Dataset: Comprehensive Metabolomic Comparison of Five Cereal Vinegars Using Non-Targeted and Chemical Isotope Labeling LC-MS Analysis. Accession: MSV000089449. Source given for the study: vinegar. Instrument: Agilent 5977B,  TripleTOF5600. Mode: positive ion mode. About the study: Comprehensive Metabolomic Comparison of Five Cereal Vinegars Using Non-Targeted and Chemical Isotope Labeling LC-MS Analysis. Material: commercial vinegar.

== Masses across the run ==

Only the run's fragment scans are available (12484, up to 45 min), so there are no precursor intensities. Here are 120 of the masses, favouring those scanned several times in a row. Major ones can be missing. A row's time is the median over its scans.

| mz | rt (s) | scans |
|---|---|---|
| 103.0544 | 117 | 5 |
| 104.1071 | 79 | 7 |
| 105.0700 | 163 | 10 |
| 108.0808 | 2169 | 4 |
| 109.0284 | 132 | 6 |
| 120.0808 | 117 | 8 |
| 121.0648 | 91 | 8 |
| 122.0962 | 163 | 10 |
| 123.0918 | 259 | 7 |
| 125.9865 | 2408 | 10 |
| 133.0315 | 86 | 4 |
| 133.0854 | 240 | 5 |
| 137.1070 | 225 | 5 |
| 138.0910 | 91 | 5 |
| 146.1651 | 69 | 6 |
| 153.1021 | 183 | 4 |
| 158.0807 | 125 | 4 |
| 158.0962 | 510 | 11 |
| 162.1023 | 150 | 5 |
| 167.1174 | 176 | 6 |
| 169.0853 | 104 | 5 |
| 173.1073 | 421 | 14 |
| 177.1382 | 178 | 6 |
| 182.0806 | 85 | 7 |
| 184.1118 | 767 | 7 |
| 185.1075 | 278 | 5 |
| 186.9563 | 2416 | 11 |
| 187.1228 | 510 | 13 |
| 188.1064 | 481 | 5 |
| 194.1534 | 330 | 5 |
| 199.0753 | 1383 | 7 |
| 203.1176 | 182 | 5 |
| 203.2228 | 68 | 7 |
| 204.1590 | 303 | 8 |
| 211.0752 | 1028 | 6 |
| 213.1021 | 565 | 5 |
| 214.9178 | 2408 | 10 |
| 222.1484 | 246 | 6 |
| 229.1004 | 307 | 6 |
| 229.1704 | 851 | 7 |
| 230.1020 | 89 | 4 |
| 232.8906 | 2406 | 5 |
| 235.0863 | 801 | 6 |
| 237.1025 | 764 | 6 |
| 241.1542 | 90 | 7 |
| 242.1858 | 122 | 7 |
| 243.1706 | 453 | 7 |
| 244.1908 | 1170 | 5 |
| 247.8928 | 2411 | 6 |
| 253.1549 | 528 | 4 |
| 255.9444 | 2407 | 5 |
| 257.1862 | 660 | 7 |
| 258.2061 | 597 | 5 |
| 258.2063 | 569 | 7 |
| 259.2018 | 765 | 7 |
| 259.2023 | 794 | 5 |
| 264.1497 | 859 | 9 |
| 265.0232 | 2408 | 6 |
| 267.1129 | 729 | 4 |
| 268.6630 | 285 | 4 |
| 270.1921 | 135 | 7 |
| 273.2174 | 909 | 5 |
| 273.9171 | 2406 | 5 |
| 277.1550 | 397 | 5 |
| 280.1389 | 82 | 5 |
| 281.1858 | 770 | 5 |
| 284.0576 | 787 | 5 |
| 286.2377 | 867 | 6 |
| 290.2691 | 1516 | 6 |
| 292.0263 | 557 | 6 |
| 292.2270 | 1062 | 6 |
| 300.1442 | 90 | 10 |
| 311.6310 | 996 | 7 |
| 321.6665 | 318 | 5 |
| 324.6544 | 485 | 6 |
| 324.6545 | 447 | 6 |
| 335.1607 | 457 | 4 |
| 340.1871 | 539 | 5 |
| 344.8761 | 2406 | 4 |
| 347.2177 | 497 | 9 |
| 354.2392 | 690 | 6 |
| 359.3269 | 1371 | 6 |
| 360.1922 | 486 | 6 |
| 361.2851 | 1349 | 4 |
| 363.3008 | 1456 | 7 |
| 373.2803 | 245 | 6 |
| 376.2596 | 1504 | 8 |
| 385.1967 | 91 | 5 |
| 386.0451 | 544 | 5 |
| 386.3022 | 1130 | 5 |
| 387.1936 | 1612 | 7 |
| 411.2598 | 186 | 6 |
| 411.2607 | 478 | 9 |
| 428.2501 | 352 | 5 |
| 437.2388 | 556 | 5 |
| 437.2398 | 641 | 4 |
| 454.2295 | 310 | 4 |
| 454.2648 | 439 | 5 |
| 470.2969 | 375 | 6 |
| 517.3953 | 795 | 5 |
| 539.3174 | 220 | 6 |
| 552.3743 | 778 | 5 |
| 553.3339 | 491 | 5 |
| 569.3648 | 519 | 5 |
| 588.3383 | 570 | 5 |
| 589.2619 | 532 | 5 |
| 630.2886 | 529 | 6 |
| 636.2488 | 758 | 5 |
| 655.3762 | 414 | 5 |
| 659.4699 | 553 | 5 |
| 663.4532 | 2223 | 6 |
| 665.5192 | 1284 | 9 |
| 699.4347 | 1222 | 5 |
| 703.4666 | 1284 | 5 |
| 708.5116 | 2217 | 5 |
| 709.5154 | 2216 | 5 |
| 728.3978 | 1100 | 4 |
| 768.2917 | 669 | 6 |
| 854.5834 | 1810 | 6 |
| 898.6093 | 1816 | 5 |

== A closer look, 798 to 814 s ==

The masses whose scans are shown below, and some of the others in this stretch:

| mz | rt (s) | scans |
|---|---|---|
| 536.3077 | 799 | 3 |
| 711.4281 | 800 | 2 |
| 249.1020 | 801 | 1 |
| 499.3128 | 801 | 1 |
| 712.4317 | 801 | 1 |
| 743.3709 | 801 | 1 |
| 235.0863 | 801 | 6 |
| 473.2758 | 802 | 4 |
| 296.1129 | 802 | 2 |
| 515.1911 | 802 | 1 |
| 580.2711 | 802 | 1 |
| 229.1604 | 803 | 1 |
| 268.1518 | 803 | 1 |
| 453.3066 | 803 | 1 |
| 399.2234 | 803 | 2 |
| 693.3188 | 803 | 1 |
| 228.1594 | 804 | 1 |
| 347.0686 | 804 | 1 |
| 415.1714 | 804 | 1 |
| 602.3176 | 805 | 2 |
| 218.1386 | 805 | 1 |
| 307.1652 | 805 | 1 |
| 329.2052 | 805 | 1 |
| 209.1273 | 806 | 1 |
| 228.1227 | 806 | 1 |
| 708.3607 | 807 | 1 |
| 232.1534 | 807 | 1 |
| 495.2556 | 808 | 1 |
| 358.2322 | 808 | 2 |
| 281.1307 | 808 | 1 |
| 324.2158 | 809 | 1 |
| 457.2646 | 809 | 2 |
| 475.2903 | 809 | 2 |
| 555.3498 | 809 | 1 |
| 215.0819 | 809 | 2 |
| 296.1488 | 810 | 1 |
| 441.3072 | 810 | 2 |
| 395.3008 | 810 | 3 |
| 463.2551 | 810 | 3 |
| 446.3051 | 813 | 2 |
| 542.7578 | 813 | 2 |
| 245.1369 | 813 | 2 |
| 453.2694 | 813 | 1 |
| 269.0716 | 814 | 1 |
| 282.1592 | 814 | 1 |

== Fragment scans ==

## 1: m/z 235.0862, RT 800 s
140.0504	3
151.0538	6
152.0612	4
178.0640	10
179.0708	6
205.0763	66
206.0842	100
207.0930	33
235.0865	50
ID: Likely formula C15H10N2O ([M+H]+, ion C15H11N2O+). Estimated probability 0.99.
Chance of each structure for C15H10N2O [M+H]+: 1-(furan-3-yl)-9H-pyrido[3,4-b]indole, c1ccc2c(c1)[nH]c1c(-c3ccoc3)nccc12 (8%); 2,10-dihydropyrrolo[2,3-a]carbazole-3-carbaldehyde, O=CC1=c2ccc3c([nH]c4ccccc43)c2=NC1 (4%); 1-(furan-2-yl)-9H-pyrido[3,4-b]indole, c1coc(-c2nccc3c2[nH]c2ccccc23)c1 (4%); none of these (84%)
Peaks: 151.0538 C12H7+; 178.0640 C13H8N+; 205.0763 C14H9N2+; 206.0842 C14H10N2+•; 207.0930 C14H11N2+; 235.0865 C15H11N2O+ (precursor)

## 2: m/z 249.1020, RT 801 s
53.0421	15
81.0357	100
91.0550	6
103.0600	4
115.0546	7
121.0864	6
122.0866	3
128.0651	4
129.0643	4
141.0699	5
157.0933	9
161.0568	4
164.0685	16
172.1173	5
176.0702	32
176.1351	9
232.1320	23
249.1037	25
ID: Low-mass fragments fit 121.0864 C5H13O3+, 115.0546 C9H7+, 91.0550 C7H7+.

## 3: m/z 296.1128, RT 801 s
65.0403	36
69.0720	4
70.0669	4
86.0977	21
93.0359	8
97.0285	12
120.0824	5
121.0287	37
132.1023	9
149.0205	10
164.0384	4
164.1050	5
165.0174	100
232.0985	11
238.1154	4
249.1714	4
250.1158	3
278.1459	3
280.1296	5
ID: Likely formula C14H17NO6 ([M+H]+, ion C14H18NO6+). Estimated probability 0.93. Class: Carboxylic acids and derivatives.
Peaks: 86.0977 C5H12N+; 97.0285 C5H5O2+; 121.0287 C7H5O2+; 132.1023 C6H14NO2+; 165.0174 C8H5O4+; 232.0985 C13H14NO3+

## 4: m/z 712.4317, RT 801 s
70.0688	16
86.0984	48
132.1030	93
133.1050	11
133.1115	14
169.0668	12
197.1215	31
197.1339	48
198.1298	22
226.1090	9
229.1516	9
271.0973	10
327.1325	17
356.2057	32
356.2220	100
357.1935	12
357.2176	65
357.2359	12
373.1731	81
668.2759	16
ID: Ion formula probably C34H59N6O10+. What was isolated is the M+1 isotope of that ion. Estimated probability 0.87.

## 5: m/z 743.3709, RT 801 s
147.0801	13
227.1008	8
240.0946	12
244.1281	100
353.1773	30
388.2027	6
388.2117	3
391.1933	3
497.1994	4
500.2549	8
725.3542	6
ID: Unassigned.

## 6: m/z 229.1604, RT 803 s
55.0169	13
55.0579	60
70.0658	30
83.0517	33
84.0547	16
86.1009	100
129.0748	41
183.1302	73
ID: Low-mass fragments fit 55.0169 C3H3O+.

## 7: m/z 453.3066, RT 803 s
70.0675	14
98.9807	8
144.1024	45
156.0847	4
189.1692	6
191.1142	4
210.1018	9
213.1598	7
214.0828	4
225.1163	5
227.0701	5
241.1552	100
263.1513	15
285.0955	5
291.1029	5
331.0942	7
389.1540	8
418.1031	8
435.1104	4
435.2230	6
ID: Ion formula probably C23H41N4O5+. Estimated probability 0.78.
Peaks: 144.1024 C7H14NO2+; 191.1142 C6H15N4O3+; 210.1018 C13H12N3+; 213.1598 C11H21N2O2+; 214.0828 C8H12N3O4+; 227.0701 C14H11O3+; 241.1552 C12H21N2O3+; 263.1513 C13H19N4O2+

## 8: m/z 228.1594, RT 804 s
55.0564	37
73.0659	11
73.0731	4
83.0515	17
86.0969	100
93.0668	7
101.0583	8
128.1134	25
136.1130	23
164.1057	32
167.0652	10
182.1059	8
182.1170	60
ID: Ion formula C12H22NO3+; adduct and structure open. Estimated probability 0.93.
Peaks: 73.0659 C4H9O+; 86.0969 C5H12N+; 136.1130 C9H14N+; 182.1170 C10H16NO2+

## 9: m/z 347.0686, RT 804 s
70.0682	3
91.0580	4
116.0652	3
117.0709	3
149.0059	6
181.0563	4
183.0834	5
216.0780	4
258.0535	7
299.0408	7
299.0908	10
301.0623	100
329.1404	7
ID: Losses from the precursor: CH2O2 to 301.0623. Candidate ion formulas, none certain: C16H15N2O5S+, score 0.65. If right, neutral C16H14N2O5S, [M+H]+. Under C16H15N2O5S+: assigned product ions: 301.0623 C15H13N2O3S+, 149.0059 C8H5OS+.

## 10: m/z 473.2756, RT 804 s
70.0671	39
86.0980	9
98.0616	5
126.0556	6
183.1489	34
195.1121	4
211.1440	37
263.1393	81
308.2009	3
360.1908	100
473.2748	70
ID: Likely formula C25H36N4O5 ([M+H]+, ion C25H37N4O5+). Estimated probability 0.98. Class: Polypeptides.
Chance of each structure for C25H36N4O5 [M+H]+: CCC(C)C(N)C(=O)N1CCCC1C(=O)N1CCCC1C(=O)NC(Cc1ccccc1)C(=O)O (in silico) (6%); CC(C)CC(N)C(=O)N1CCCC1C(=O)N1CCCC1C(=O)NC(Cc1ccccc1)C(=O)O (in silico) (5%); none of these (89%)
Peaks: 126.0556 C6H8NO2+; 183.1489 C10H19N2O+; 211.1440 C11H19N2O2+; 263.1393 C14H19N2O3+; 360.1908 C19H26N3O4+; 473.2748 C25H37N4O5+ (precursor)

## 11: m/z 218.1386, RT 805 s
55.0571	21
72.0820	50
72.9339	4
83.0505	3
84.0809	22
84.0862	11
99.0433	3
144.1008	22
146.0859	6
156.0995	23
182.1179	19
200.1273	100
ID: Ion formula C10H20NO4+; adduct and structure open. Estimated probability 1.00.
Peaks: 72.0820 C4H10N+; 84.0809 C5H10N+; 144.1008 C7H14NO2+; 182.1179 C10H16NO2+; 200.1273 C10H18NO3+

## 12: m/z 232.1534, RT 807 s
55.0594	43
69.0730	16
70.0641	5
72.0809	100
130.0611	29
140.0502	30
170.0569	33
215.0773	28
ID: Ion formula probably C11H22NO4+. Some main peaks are unassigned, so the spectrum may be mixed.

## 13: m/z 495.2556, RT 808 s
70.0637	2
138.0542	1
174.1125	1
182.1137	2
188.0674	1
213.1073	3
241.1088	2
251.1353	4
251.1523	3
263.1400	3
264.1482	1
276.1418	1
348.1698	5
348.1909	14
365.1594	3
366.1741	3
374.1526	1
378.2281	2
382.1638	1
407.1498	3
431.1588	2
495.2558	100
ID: Likely formula C25H36N4O5 ([M+Na]+, ion C25H36N4NaO5+). Estimated probability 0.88. Class: Polypeptides. Another ion of the same compound would help confirm this.
Peaks: 138.0542 C7H8NO2+; 174.1125 C8H16NO3+; 182.1137 C5H16N3O4+; 251.1523 C15H20N2Na+; 365.1594 C18H22N4NaO3+; 378.2281 C21H32NO5+; 495.2558 C25H36N4NaO5+ (precursor)

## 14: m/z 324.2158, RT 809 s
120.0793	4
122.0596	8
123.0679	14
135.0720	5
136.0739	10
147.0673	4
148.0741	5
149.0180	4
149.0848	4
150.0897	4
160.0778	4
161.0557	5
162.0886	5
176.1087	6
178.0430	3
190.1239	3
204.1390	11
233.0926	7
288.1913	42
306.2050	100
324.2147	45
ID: Likely formula C18H29NO4 ([M+H]+, ion C18H30NO4+). Estimated probability 0.94.
Peaks: 122.0596 C7H8NO+; 123.0679 C7H9NO+•; 204.1390 C13H18NO+; 306.2050 C18H28NO3+; 324.2147 C18H30NO4+ (precursor)

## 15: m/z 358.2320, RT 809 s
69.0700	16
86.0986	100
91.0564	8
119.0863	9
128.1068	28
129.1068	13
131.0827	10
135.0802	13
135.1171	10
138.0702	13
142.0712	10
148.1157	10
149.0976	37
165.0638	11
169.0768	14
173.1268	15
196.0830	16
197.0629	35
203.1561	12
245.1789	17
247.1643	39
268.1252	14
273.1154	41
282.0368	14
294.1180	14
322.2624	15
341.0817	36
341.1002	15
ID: Ion formula C17H32N3O5+; adduct and structure open. A better scan would help confirm this. Some main peaks are unassigned, so the spectrum may be mixed.

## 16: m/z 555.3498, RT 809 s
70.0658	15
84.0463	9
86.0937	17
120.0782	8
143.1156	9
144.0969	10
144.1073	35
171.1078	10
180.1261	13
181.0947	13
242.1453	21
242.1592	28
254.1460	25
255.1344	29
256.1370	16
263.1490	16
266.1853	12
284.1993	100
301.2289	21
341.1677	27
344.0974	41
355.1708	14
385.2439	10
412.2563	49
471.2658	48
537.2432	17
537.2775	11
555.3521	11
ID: Ion formula probably C26H47N6O7+. A better scan would help confirm this. Estimated probability 0.67.
Peaks: 70.0658 C4H8N+; 180.1261 C10H16N2O+•; 242.1453 C6H20N5O5+; 254.1460 C7H20N5O5+; 266.1853 C14H24N3O2+; 301.2289 C19H29N2O+; 341.1677 C14H23N5O5+•; 355.1708 C14H23N6O5+; 385.2439 C18H33N4O5+; 412.2563 C19H34N5O5+; 471.2658 C21H37N5O7+•; 555.3521 C26H47N6O7+ (precursor)

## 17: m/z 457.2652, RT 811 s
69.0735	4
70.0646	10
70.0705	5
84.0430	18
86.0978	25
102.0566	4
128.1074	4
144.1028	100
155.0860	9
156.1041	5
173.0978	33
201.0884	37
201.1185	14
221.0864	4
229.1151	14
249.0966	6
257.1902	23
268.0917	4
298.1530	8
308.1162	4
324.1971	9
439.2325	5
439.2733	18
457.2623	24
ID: Ion formula probably C21H37N4O7+. Estimated probability 0.54.
Peaks: 70.0646 C4H8N+; 128.1074 C7H14NO+; 144.1028 C7H14NO2+; 155.0860 C12H11+; 201.0884 C8H13N2O4+; 229.1151 C5H17N4O6+; 257.1902 C18H25O+; 457.2623 C21H37N4O7+ (precursor)

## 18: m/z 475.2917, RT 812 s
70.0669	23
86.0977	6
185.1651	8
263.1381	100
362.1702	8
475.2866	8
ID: Likely formula C25H38N4O5 ([M+H]+, ion C25H39N4O5+). Estimated probability 0.99. Class: Polypeptides.
Peaks: 185.1651 C10H21N2O+; 263.1381 C14H19N2O3+; 362.1702 C18H24N3O5+; 475.2866 C25H39N4O5+ (precursor)

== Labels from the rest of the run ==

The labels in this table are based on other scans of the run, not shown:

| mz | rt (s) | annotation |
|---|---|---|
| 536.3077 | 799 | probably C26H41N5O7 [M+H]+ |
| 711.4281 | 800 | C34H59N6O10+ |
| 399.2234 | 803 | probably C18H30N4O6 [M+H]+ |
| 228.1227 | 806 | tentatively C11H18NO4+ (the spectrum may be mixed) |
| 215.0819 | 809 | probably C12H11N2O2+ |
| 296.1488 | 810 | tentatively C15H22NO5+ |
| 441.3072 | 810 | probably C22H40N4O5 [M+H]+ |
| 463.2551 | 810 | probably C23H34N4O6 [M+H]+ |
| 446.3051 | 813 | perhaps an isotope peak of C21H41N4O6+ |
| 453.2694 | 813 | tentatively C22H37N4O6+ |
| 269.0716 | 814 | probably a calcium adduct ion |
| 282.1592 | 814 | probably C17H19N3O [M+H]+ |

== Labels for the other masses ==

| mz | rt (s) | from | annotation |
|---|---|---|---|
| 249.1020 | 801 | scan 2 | not assigned |
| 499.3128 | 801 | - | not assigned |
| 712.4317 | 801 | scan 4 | perhaps an isotope peak of C34H59N6O10+ |
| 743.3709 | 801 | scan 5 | not assigned |
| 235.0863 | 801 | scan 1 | probably C15H10N2O [M+H]+ |
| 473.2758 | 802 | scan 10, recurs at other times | probably C25H36N4O5 [M+H]+ (perhaps background, or a peak's tail) |
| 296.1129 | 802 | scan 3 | probably C14H17NO6 [M+H]+ |
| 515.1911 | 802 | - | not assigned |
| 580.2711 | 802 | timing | probably [M+2Na-H]+ of the molecule that gives 536.3077 (C26H41N5O7) |
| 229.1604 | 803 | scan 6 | not assigned |
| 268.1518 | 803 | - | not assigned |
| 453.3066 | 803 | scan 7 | tentatively C23H41N4O5+ |
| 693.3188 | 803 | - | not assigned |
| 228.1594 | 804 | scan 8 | C12H22NO3+ |
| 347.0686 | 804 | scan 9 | not assigned |
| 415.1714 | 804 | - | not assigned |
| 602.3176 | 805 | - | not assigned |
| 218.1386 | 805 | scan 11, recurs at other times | C10H20NO4+ (perhaps background, or a peak's tail) |
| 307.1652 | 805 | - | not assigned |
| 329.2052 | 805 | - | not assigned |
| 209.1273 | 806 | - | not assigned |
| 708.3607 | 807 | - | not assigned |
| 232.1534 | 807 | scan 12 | tentatively C11H22NO4+ (the spectrum may be mixed) |
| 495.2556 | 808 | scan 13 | probably C25H36N4O5 [M+Na]+ |
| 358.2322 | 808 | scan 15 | probably C17H32N3O5+ (the spectrum may be mixed) |
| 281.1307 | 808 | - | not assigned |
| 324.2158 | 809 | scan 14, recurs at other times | probably C18H29NO4 [M+H]+ (perhaps background, or a peak's tail) |
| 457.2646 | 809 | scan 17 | tentatively C21H37N4O7+ |
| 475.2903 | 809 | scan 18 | probably C25H38N4O5 [M+H]+ |
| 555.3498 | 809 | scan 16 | tentatively C26H47N6O7+ |
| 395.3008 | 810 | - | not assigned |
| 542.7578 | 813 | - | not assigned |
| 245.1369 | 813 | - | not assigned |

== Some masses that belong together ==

- At 799 s, 2 masses probably come from one molecule, C26H41N5O7: 536.3077 [M+H]+ and 580.2711 [M+2Na-H]+.